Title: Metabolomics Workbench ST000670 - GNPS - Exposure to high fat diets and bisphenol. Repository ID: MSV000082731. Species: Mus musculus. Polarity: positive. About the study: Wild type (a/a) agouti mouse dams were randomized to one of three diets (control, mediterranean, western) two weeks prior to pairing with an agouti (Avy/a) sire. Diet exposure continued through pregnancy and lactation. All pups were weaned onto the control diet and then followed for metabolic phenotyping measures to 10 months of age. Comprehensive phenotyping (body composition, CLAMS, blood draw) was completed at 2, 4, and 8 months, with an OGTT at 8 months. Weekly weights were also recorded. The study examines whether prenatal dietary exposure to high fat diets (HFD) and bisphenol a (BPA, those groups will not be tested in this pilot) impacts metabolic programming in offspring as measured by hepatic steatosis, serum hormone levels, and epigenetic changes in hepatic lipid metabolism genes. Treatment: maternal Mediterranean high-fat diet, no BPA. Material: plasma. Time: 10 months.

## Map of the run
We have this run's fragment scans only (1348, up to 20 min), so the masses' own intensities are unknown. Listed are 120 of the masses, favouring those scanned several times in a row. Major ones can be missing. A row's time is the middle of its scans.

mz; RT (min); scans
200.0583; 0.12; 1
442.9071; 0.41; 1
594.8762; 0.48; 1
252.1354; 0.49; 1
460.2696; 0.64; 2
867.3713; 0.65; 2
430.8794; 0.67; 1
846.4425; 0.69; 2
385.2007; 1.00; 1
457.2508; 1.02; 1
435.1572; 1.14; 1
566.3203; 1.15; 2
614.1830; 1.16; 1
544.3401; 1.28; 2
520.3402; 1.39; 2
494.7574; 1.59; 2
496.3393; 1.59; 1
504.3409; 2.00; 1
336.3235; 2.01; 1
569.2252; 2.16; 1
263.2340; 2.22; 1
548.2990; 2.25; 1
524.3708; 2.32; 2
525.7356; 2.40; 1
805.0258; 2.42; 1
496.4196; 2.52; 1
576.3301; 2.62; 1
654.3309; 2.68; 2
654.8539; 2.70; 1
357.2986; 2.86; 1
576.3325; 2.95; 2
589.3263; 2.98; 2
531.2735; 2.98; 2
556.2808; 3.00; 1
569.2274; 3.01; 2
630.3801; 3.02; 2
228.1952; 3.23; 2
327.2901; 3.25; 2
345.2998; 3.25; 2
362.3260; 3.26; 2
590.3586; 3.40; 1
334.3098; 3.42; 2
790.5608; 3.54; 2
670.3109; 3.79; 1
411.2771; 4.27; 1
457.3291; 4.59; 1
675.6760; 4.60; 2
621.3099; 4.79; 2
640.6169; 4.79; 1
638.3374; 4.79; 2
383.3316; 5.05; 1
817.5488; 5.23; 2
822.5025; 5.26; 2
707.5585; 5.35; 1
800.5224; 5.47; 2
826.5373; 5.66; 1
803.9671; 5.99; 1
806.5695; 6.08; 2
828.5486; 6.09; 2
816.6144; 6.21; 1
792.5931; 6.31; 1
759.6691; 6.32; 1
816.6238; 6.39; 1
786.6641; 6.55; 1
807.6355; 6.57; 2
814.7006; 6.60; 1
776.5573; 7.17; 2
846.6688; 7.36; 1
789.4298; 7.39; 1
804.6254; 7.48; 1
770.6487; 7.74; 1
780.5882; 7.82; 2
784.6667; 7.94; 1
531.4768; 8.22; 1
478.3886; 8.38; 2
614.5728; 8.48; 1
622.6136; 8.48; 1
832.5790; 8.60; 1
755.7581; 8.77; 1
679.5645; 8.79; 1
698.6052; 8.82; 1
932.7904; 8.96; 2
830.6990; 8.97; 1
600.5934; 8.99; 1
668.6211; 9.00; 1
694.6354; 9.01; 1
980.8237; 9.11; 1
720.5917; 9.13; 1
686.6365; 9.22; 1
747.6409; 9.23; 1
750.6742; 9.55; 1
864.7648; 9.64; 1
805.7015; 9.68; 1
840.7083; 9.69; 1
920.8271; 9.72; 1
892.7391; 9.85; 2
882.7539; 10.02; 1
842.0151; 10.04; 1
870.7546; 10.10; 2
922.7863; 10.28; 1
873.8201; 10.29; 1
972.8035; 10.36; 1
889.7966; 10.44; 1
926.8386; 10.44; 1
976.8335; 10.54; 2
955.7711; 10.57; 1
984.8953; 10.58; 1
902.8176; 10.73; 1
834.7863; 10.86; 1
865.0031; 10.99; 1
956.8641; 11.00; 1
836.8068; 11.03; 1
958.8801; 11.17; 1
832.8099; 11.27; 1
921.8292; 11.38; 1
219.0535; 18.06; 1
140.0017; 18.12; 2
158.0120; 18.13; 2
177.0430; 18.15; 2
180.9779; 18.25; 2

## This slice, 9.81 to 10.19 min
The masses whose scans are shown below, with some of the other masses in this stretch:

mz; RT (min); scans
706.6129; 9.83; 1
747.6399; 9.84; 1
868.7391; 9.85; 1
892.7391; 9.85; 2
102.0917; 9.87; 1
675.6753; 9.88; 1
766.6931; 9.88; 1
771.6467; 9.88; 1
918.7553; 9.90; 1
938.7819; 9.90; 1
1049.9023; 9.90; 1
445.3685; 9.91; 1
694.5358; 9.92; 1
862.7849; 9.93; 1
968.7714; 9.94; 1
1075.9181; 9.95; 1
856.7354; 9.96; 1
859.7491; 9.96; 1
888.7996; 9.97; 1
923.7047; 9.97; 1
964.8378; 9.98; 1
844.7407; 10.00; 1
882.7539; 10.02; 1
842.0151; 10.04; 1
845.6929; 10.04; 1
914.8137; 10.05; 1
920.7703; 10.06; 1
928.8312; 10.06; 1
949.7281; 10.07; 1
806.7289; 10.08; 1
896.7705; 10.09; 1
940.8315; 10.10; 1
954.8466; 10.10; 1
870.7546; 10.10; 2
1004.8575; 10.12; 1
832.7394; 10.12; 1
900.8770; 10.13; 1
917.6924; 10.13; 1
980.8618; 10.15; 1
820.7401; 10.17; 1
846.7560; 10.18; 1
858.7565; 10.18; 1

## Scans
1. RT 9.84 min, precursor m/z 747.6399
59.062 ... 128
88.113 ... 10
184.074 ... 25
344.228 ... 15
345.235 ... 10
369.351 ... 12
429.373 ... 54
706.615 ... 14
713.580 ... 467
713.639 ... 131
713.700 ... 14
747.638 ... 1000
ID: The ion is C49H83N2O3+. Another ion of the same compound would help confirm this.

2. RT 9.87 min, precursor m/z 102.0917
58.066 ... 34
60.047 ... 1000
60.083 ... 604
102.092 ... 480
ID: Best ion formula, uncertain: C5H12NO+.

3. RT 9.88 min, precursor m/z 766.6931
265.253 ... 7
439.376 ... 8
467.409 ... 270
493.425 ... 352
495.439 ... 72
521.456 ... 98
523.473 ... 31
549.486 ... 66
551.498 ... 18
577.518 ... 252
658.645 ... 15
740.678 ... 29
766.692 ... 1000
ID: Level 3: TG 44:1 | C47H88O6 | [M+NH4]+. Sum composition; the individual chains are not resolved.
Peak formulas, by exact mass:
  766.692 precursor
  740.678 C45H90NO6+ (C2H2 lost)
  577.518 C37H69O4+
  549.486 C35H65O4+
  523.473 C33H63O4+
  521.456 C33H61O4+
  495.439 C31H59O4+
  493.425 C31H57O4+
  467.409 C29H55O4+

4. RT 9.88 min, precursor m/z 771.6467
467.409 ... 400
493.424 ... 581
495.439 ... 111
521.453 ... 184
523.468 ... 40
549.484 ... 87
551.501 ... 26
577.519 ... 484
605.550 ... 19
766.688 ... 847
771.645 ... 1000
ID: Comes out with scan 3, and the two masses fit one molecule, C47H88O6, as [M+NH4]+ there and [M+Na]+ here. That would make the ion C47H88NaO6+.
Peak formulas, by exact mass:
  771.645 precursor
  523.468 C31H64NaO4+

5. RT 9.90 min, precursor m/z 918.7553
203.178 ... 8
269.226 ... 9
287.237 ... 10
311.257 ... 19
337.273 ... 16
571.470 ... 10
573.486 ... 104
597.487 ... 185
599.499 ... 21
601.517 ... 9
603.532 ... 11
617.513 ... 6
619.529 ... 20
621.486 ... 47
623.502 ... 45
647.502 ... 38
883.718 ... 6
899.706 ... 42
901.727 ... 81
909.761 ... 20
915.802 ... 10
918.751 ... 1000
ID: Level 3: TG 56:9 | C59H96O6 | [M+NH4]+. Only the total of carbons and double bonds is known.
Peak formulas, by exact mass:
  918.751 precursor
  901.727 C59H97O6+ (NH3 lost)
  647.502 C43H67O4+
  623.502 C41H67O4+
  621.486 C41H65O4+
  619.529 C39H71O5+
  603.532 C39H71O4+
  601.517 C39H69O4+
  597.487 C39H65O4+
  573.486 C37H65O4+
  571.470 C37H63O4+
  337.273 C21H37O3+
  311.257 C19H35O3+
  287.237 C20H31O+
  269.226 C20H29+
  203.178 C15H23+

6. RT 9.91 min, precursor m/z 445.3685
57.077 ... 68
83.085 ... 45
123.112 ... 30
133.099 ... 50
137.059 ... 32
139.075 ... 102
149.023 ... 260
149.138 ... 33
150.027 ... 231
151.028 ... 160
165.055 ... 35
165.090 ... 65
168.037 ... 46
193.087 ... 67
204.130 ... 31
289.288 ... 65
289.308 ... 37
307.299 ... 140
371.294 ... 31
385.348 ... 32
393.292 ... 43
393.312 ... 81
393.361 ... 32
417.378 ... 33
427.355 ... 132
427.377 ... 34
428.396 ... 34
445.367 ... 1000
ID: Best ion formula, uncertain: C29H49O3+.

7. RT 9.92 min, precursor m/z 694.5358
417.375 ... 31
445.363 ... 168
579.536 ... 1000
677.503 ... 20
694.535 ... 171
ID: The ion is C37H77NO8P+.

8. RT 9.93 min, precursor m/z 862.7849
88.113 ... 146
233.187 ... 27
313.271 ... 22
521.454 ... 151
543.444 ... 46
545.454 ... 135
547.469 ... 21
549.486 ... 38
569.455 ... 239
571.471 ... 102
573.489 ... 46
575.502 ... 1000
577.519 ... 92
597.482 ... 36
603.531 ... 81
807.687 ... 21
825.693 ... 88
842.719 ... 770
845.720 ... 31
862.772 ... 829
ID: The ion is C54H104NO6+. (p = 0.91).
Peak formulas, by exact mass:
  603.531 C39H71O4+
  577.519 C37H69O4+
  575.502 C37H67O4+
  521.454 C33H61O4+

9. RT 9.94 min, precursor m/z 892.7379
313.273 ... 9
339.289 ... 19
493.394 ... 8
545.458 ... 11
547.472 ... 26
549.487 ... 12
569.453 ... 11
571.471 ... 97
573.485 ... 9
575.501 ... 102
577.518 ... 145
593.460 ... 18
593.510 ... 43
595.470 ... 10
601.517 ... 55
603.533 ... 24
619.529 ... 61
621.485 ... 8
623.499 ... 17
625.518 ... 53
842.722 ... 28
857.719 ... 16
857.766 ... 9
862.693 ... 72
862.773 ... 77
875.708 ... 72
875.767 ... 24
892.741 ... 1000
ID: The ion is C57H98NO6+. (p = 0.98). Class: Glycerolipids.
Peak formulas, by exact mass:
  892.741 precursor
  875.708 C57H95O6+ (NH3 lost)
  862.693 C55H92NO6+ (C2H6 lost)
  842.722 C53H96NO6+ (C4H2 lost)
  625.518 C41H69O4+
  623.499 C41H67O4+
  621.485 C41H65O4+
  619.529 C39H71O5+
  603.533 C39H71O4+
  601.517 C39H69O4+
  595.470 C39H63O4+
  593.460 C39H61O4+
  577.518 C37H69O4+
  575.501 C37H67O4+
  573.485 C37H65O4+
  571.471 C37H63O4+
  569.453 C37H61O4+
  549.487 C35H65O4+
  547.472 C35H63O4+
  545.458 C35H61O4+
  339.289 C21H39O3+
  313.273 C19H37O3+

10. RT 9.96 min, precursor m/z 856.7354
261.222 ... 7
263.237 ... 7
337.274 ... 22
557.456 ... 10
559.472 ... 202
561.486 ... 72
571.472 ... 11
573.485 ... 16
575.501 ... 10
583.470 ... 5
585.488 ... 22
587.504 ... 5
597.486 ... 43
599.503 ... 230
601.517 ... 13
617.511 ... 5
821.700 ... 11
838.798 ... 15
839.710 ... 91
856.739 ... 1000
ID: [M+NH4]+ of TG 51:5, C54H94O6 (rule-based lipid annotation). Sum composition; the individual chains are not resolved.
Peak formulas, by exact mass:
  856.739 precursor
  839.710 C54H95O6+ (NH3 lost)
  821.700 C54H93O5+ (H2O + NH3 lost)
  601.517 C39H69O4+
  599.503 C39H67O4+
  597.486 C39H65O4+
  585.488 C38H65O4+
  575.501 C37H67O4+
  573.485 C37H65O4+
  571.472 C37H63O4+
  561.486 C36H65O4+
  559.472 C36H63O4+
  557.456 C36H61O4+
  337.274 C21H37O3+

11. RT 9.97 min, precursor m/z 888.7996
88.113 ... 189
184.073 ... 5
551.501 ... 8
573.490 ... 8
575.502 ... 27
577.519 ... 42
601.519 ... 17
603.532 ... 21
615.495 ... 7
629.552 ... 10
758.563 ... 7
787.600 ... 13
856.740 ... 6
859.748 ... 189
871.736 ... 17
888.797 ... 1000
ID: The ion is C56H106NO6+.

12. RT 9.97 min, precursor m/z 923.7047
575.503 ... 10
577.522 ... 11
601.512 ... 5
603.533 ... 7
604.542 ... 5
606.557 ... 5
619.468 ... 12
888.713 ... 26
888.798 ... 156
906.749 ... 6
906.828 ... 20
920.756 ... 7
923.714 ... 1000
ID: Appears at about the same time as scan 5, and together they fit one molecule, C59H96O6, as [M+NH4]+ there and [M+Na]+ here. So this ion is probably C59H96NaO6+.

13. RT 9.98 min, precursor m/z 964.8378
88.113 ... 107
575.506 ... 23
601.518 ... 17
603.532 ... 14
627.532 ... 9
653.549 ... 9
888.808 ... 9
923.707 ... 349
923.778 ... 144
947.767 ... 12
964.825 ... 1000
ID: Best ion formula, uncertain: C62H110NO6+. A better scan would help confirm this.

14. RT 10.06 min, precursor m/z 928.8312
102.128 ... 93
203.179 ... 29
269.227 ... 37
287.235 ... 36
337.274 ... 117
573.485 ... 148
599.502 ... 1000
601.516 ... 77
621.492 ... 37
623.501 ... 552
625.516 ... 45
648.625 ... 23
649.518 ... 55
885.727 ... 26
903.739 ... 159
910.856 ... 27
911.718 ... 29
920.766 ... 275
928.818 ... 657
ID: Best ion formula, uncertain: C59H110NO6+.
Peak formulas, by exact mass:
  601.516 C39H69O4+
  599.502 C39H67O4+
  573.485 C37H65O4+
  337.274 C21H37O3+

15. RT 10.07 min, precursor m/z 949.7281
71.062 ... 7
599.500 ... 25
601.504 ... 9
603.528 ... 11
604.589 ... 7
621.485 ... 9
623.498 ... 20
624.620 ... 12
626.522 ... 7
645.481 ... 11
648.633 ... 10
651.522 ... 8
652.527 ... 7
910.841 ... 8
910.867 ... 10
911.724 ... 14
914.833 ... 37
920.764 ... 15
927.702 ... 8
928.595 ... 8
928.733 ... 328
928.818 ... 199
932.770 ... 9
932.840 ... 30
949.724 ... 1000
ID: The ion is C61H98NaO6+. Another ion of the same compound would help confirm this.

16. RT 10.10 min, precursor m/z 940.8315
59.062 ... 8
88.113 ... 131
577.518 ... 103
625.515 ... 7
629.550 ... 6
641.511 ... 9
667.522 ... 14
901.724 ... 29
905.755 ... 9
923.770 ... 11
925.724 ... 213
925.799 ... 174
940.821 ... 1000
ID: The ion is C60H110NO6+. A better scan would help confirm this.

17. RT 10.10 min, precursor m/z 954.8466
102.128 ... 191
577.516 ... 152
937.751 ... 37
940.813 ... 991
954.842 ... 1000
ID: Best ion formula, uncertain: C61H112NO6+. A better scan would help confirm this.

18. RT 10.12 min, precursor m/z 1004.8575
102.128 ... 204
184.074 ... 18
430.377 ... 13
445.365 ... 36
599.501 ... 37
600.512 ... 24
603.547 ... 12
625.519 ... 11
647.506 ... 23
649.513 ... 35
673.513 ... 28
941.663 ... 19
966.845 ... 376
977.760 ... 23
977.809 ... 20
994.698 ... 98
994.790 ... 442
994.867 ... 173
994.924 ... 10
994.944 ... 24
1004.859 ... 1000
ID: Best ion formula, uncertain: C65H114NO6+. A better scan would help confirm this.

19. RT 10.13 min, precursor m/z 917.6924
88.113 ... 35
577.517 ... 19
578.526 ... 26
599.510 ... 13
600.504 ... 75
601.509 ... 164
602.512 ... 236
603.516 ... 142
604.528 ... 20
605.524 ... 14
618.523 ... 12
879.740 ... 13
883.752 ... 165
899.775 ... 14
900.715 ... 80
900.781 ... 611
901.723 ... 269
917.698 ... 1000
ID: Best ion formula, uncertain: C57H98KO6+. Another ion of the same compound would help confirm this.

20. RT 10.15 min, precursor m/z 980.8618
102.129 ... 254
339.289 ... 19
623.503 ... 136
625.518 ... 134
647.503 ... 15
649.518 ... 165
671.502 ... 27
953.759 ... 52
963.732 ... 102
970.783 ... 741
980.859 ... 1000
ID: Best ion formula, uncertain: C63H114NO6+. A better scan would help confirm this.

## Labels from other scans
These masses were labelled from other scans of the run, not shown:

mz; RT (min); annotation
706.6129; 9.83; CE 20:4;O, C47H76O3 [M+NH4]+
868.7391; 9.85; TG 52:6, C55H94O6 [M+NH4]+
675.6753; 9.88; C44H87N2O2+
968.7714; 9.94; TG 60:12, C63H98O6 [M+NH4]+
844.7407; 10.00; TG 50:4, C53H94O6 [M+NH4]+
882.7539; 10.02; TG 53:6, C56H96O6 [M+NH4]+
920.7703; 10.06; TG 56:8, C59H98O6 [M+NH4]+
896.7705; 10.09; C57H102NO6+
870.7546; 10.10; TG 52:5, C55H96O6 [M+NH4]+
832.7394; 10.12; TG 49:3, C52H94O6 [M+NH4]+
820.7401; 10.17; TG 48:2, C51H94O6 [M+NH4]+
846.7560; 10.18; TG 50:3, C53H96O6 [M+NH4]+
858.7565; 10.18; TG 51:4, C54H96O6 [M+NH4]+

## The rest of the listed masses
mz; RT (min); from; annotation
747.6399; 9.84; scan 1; probably C49H83N2O3+
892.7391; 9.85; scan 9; C57H98NO6+
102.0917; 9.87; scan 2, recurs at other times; tentatively C5H12NO+ (perhaps background, or a peak's tail)
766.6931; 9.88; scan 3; TG 44:1, C47H88O6 [M+NH4]+
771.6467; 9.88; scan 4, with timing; probably [M+Na]+ of the molecule that gives 766.6931 (TG 44:1)
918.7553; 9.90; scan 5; TG 56:9, C59H96O6 [M+NH4]+
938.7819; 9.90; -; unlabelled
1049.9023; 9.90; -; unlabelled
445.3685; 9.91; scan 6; tentatively C29H49O3+
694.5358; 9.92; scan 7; probably C37H77NO8P+
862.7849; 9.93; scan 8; C54H104NO6+
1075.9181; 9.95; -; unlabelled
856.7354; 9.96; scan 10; TG 51:5, C54H94O6 [M+NH4]+
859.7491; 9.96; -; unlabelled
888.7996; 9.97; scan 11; probably C56H106NO6+
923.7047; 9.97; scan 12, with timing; probably [M+Na]+ of the molecule that gives 918.7553 (TG 56:9)
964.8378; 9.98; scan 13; tentatively C62H110NO6+
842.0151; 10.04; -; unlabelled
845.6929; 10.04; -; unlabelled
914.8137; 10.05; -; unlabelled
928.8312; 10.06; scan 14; tentatively C59H110NO6+
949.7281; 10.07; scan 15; probably C61H98NaO6+
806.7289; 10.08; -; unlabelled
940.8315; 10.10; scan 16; probably C60H110NO6+
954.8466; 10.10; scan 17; tentatively C61H112NO6+
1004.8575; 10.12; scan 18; tentatively C65H114NO6+
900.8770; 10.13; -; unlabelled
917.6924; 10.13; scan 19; tentatively C57H98KO6+
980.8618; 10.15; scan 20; tentatively C63H114NO6+

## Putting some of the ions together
- At 9.88 min, 2 masses probably come from one molecule, TG 44:1 (C47H88O6): 766.6931 [M+NH4]+ and 771.6467 [M+Na]+.
- At 9.90 min, 2 masses probably come from one molecule, TG 56:9 (C59H96O6): 918.7553 [M+NH4]+ and 923.7047 [M+Na]+.